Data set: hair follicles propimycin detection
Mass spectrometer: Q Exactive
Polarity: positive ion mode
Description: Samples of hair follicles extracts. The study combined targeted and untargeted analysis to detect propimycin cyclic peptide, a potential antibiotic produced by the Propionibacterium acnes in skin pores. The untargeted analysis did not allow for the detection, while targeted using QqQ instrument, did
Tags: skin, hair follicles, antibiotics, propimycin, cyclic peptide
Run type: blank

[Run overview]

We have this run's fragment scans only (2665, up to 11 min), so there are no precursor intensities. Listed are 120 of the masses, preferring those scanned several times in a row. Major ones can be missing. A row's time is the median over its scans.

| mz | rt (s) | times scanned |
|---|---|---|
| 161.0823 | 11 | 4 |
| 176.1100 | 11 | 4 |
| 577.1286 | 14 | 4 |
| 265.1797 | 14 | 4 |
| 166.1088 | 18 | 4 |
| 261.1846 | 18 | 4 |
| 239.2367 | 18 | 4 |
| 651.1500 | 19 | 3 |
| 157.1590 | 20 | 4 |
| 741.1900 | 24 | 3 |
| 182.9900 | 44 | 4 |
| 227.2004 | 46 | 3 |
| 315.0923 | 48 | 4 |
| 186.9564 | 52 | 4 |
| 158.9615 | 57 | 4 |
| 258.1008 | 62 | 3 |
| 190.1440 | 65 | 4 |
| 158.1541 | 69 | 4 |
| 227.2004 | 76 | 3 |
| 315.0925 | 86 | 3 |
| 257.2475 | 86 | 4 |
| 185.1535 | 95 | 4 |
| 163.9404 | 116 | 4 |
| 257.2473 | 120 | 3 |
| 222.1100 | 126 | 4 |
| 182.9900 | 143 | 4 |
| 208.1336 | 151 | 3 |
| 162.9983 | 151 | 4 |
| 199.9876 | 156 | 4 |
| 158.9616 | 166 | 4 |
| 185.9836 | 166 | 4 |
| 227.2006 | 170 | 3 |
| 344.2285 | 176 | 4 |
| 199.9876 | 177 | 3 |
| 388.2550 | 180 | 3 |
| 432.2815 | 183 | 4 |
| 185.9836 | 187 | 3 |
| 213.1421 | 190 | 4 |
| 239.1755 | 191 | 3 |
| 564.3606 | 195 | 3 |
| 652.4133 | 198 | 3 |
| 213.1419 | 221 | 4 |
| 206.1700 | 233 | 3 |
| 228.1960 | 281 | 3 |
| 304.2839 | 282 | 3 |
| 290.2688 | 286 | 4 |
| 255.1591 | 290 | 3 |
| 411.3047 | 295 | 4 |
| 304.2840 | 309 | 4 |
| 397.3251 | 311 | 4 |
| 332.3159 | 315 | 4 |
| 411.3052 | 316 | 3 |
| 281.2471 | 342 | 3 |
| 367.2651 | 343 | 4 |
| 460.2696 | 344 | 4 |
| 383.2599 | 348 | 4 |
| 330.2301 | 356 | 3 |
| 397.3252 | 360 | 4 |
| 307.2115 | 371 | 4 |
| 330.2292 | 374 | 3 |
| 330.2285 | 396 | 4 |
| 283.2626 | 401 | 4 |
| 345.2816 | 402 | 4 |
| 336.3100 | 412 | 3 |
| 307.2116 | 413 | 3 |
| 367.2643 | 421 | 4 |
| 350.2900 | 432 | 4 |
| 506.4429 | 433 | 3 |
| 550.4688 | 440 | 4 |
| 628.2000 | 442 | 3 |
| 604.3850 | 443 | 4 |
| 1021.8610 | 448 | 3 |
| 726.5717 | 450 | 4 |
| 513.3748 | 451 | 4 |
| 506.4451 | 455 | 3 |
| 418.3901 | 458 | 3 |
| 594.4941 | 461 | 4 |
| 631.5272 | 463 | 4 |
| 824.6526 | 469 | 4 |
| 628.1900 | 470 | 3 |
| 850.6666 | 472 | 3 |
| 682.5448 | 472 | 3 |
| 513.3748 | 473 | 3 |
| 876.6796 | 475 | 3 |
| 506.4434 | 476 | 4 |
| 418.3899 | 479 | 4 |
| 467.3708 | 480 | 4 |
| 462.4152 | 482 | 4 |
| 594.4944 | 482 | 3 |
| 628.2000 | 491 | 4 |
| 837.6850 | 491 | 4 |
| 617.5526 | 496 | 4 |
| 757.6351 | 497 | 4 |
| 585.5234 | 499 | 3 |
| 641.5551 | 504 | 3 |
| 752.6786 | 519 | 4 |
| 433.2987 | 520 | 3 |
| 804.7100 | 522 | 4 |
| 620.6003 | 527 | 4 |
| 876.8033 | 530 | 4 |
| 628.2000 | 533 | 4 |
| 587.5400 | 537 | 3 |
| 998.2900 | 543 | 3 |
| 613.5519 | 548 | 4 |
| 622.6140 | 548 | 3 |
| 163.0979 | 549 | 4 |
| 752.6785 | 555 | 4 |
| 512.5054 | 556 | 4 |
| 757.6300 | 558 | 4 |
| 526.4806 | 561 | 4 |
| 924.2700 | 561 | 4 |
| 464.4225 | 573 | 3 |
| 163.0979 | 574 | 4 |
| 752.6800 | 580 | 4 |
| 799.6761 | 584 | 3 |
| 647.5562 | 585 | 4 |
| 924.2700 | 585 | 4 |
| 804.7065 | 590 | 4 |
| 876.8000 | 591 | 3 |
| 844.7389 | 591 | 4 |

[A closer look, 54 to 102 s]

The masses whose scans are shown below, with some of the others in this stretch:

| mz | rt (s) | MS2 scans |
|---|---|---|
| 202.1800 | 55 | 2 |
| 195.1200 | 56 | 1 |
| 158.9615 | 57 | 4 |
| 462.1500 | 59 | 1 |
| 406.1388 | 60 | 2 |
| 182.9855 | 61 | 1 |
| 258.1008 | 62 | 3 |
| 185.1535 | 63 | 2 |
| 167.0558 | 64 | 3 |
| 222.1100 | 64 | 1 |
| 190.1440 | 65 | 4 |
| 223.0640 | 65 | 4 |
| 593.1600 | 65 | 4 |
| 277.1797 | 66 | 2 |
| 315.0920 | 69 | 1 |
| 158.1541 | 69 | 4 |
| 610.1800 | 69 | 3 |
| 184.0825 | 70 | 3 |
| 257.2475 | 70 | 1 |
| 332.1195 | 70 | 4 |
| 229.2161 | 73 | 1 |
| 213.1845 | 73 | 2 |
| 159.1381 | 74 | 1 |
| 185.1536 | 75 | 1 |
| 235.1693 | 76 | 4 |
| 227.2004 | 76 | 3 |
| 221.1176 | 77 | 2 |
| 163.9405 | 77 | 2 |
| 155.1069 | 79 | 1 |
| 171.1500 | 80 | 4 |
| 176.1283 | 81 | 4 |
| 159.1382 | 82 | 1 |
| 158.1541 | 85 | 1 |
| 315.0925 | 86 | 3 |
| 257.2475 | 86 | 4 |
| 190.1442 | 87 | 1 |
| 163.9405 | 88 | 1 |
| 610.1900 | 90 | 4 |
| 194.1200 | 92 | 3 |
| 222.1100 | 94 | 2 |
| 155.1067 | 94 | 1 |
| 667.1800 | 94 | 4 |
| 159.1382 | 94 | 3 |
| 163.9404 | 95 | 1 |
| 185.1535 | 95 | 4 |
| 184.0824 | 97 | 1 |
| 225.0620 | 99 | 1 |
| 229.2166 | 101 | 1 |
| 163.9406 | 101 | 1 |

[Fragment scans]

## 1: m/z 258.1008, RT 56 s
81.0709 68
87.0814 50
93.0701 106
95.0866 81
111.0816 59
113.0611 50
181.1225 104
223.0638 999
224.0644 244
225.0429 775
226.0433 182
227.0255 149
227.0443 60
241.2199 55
Reads as siloxane background ion. Confidence 0.95.

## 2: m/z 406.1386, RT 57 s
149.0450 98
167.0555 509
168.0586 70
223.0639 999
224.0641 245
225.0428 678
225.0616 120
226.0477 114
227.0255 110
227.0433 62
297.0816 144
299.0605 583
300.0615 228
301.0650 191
Reads as siloxane background ion. Confidence 0.95.

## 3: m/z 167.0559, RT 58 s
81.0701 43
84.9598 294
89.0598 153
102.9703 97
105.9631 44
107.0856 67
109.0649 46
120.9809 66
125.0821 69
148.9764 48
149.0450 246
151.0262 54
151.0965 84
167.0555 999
Neutral losses: H2O to 149.0450. Fragments with one fitting formula: 89.0598 C4H9O2+. Often a marker: 89.0598 (polyethylene glycol unit); isomers are possible.

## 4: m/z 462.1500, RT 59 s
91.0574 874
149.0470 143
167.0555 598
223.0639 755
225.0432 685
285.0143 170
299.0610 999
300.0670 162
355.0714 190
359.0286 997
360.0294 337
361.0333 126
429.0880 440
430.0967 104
Reads as siloxane background ion. Confidence 0.95.

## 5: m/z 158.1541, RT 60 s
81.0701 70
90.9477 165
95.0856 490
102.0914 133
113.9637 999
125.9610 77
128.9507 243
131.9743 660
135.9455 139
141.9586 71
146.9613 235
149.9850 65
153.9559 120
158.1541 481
Neutral losses: C4H8 to 102.0914. Best ion formula, uncertain: C9H20NO+. This spectrum alone may not be enough to confirm it. Some main peaks are unassigned, so the spectrum may be mixed.

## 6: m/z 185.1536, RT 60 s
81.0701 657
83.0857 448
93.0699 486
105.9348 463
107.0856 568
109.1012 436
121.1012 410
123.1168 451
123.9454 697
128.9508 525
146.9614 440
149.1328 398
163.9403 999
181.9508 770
Neutral losses: 2 H2O to 149.1328. Fragments: 123.1168 C9H15+, 107.0856 C8H11+, 93.0699 C7H9+, 81.0701 C6H9+. Ion C11H21O2+, likely [M+H]+ of C11H20O2; structure open. Some main peaks are unassigned, so the spectrum may be mixed.

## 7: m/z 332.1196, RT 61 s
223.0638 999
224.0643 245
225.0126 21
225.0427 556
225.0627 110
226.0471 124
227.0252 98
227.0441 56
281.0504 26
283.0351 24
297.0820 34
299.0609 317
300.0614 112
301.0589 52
Reads as siloxane background ion. Confidence 0.95.

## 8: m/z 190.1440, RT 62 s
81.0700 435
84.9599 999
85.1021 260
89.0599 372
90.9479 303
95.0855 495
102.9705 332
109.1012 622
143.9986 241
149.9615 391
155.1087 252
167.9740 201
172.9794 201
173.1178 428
Neutral losses: NH3 to 173.1178. Assigned ions: 173.1178 C9H17O3+, 109.1012 C8H13+, 95.0855 C7H11+, 89.0599 C4H9O2+, 85.1021 C6H13+, 81.0700 C6H9+. Ion C9H20NO3+, likely [M+NH4]+ of C9H16O3; structure open. Some main peaks are unassigned, so the spectrum may be mixed.

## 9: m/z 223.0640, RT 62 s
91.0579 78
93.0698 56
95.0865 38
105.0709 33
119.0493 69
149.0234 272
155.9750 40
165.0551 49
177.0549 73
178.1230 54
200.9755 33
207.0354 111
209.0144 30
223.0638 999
Fragments with one fitting formula: 95.0865 C7H11+.

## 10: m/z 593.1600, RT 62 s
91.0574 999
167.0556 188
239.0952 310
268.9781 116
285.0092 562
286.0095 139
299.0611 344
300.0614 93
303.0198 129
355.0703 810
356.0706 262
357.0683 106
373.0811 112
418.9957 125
Reads as siloxane background ion. Confidence 0.95.

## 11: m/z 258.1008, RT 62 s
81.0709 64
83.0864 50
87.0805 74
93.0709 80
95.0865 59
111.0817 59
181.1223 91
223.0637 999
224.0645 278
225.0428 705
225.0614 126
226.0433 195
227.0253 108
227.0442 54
Reads as siloxane background ion. Confidence 0.95.

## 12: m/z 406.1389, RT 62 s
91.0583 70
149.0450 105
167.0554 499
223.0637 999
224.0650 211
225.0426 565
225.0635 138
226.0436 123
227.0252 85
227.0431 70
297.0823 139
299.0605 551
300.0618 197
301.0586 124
Reads as siloxane background ion. Confidence 0.95.

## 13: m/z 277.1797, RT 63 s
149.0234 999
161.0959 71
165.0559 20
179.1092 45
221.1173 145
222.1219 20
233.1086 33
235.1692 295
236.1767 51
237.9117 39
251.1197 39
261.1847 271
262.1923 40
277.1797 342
Peaks explained: 235.1692 C15H23O2+, 149.0234 C8H5O3+. Ion formula C17H25O3+; adduct and structure open. Confidence 0.99.

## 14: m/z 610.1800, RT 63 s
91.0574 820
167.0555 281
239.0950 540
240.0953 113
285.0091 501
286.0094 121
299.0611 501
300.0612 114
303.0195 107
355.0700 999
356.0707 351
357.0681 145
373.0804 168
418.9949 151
Reads as siloxane background ion. Confidence 0.95.

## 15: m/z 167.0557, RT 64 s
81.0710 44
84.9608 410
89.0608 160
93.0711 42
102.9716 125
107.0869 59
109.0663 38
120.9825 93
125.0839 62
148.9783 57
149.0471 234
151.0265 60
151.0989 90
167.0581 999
Fragments with one fitting formula: 109.0663 C7H9O+, 107.0869 C8H11+, 89.0608 C4H9O2+. Often a marker: 89.0608 (polyethylene glycol unit); isomers are possible.

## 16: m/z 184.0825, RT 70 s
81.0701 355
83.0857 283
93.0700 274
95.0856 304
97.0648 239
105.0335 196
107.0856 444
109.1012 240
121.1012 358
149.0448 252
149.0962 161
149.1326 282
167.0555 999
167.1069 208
Neutral losses: NH3 to 167.0555, H2O + NH3 to 149.0448.

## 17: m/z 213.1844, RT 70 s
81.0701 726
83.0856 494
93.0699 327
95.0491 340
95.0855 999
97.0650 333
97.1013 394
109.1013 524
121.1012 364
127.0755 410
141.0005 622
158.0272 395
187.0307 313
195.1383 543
Fragment formulas: 109.1013 C8H13+, 95.0855 C7H11+, 81.0701 C6H9+. Ion C13H25O2+, likely [M+H]+ of C13H24O2; structure open. Confidence 0.97.

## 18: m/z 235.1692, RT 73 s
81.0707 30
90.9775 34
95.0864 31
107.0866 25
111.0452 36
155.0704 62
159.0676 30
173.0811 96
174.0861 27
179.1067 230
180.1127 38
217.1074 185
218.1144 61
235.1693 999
Neutral losses: C4H8 to 179.1067. Ion formula C13H24NaO2+; adduct and structure open. This ion alone may not settle the call.

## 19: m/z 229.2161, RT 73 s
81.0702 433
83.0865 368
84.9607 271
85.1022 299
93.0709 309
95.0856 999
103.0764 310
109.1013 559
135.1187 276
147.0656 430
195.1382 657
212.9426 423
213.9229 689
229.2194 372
Best ion formula, uncertain: C14H29O2+. Confidence 0.85.

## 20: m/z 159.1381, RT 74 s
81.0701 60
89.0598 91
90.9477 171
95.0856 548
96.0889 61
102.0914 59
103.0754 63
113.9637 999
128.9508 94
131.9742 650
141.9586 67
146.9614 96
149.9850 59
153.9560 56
Ion C9H19O2+, likely [M+H]+ of C9H18O2; structure open. Some main peaks are unassigned, so the spectrum may be mixed.

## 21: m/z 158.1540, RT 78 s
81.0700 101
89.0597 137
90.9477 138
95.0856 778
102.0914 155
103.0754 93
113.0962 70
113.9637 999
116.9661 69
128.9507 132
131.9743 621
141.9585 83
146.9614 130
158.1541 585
Neutral losses: C4H8 to 102.0914. Best ion formula, uncertain: C9H20NO+. This spectrum alone may not be enough to confirm it. Some main peaks are unassigned, so the spectrum may be mixed.

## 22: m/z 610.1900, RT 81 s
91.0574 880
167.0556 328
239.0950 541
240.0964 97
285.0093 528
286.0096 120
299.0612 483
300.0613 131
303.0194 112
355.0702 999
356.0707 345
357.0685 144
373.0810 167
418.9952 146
Reads as siloxane background ion. Confidence 0.95.

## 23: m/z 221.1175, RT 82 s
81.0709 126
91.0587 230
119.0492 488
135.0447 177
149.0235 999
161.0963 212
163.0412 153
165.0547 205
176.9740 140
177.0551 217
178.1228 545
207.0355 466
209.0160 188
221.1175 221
Neutral losses: C4H8 to 165.0547, C2H4O2 to 161.0963. Assigned product ions: 149.0235 C8H5O3+, 119.0492 C8H7O+. Ion C13H17O3+, likely [M+H]+ of C13H16O3; structure open. Confidence 0.78.

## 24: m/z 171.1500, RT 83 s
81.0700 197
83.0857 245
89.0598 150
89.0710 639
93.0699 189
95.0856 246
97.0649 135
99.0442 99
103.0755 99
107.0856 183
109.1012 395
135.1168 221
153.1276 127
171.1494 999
Fragments with one fitting formula: 89.0710 C3H9N2O+, 83.0857 C6H11+.

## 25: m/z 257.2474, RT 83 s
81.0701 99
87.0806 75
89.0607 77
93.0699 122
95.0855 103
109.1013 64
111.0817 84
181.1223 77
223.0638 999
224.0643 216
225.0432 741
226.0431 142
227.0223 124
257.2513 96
Ion C16H33O2+, likely [M+H]+ of C16H32O2; structure open. Some main peaks are unassigned, so the spectrum may be mixed.

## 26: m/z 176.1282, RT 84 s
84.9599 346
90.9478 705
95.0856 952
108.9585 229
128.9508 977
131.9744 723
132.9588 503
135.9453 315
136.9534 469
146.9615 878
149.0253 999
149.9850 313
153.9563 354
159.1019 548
Neutral losses: NH3 to 159.1019. Fragment formulas: 159.1019 C8H15O3+, 95.0856 C7H11+. Ion C8H18NO3+, likely [M+NH4]+ of C8H14O3; structure open. Some main peaks are unassigned, so the spectrum may be mixed.

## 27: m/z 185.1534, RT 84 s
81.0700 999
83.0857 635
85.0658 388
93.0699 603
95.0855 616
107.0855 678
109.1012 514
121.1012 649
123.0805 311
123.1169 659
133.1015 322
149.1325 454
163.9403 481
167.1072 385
Peaks explained: 107.0855 C8H11+, 81.0700 C6H9+. Ion C11H21O2+, likely [M+H]+ of C11H20O2; structure open. Confidence 0.96.

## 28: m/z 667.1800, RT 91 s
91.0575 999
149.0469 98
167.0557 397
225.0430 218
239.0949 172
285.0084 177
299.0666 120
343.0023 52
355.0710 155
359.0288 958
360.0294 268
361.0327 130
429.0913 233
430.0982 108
Reads as siloxane background ion. Confidence 0.95.

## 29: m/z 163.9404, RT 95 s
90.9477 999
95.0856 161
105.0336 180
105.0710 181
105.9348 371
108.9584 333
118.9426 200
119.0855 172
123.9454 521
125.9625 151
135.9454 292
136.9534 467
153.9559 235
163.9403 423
Reads as iron adduct ion (FeC2H4O5+). Confidence 0.95.

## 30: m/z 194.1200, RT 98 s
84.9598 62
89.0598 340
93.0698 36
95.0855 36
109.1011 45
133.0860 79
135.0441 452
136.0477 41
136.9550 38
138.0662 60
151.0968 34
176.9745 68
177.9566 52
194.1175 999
Assigned product ions: 135.0441 C8H7O2+, 109.1011 C8H13+, 95.0855 C7H11+, 93.0698 C7H9+. Ion formula C11H16NO2+; adduct and structure open. Confidence 0.92.

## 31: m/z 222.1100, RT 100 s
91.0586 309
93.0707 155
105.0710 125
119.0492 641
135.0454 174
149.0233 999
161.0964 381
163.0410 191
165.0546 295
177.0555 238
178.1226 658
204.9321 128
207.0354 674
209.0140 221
Fragments with one fitting formula: 93.0707 C7H9+.

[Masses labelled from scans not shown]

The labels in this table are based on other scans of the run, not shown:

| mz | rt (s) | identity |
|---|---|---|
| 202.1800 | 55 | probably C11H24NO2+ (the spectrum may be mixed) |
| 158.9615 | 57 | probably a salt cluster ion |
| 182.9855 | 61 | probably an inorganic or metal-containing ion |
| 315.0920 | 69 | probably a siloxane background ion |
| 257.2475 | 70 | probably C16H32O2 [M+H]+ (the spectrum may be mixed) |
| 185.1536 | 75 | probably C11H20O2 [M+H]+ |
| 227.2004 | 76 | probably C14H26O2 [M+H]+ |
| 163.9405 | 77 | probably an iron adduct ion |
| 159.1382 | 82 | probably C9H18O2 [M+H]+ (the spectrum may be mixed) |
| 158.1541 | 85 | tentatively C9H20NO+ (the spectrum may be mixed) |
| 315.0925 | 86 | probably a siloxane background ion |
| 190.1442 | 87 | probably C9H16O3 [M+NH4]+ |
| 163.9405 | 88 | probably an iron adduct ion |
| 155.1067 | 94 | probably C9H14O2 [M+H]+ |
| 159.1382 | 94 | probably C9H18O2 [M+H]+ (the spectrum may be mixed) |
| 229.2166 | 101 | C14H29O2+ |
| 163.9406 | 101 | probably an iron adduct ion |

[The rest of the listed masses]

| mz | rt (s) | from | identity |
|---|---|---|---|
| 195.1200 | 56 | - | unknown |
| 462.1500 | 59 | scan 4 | probably a siloxane background ion |
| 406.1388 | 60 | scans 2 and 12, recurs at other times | probably a siloxane background ion (perhaps background, or a peak's tail) |
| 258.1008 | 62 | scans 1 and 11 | probably a siloxane background ion |
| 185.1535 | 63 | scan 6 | probably C11H20O2 [M+H]+ (the spectrum may be mixed) |
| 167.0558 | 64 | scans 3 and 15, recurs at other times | unknown (perhaps background, or a peak's tail) |
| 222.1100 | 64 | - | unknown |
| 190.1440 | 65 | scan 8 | probably C9H16O3 [M+NH4]+ (the spectrum may be mixed) |
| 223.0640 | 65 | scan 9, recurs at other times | unknown (perhaps background, or a peak's tail) |
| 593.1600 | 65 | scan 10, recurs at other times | probably a siloxane background ion (perhaps background, or a peak's tail) |
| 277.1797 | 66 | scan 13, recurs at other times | C17H25O3+ (perhaps background, or a peak's tail) |
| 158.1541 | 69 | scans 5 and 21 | tentatively C9H20NO+ (the spectrum may be mixed) |
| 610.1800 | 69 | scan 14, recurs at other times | probably a siloxane background ion (perhaps background, or a peak's tail) |
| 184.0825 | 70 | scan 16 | unknown |
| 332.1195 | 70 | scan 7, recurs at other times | probably a siloxane background ion (perhaps background, or a peak's tail) |
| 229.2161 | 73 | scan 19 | tentatively C14H29O2+ |
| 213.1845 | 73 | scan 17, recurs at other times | probably C13H24O2 [M+H]+ (perhaps background, or a peak's tail) |
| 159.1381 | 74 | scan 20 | probably C9H18O2 [M+H]+ (the spectrum may be mixed) |
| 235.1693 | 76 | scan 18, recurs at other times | probably C13H24NaO2+ (perhaps background, or a peak's tail) |
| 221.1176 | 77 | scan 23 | probably C13H16O3 [M+H]+ |
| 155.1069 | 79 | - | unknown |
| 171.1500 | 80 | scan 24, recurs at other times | unknown (perhaps background, or a peak's tail) |
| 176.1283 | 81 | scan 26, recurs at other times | probably C8H14O3 [M+NH4]+ (the spectrum may be mixed) (perhaps background, or a peak's tail) |
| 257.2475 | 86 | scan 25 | probably C16H32O2 [M+H]+ (the spectrum may be mixed) |
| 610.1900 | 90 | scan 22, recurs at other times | probably a siloxane background ion (perhaps background, or a peak's tail) |
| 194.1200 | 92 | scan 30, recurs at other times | C11H16NO2+ (perhaps background, or a peak's tail) |
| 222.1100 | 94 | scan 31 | unknown |
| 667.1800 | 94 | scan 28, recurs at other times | probably a siloxane background ion (perhaps background, or a peak's tail) |
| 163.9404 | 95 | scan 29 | probably an iron adduct ion |
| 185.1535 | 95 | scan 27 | probably C11H20O2 [M+H]+ |
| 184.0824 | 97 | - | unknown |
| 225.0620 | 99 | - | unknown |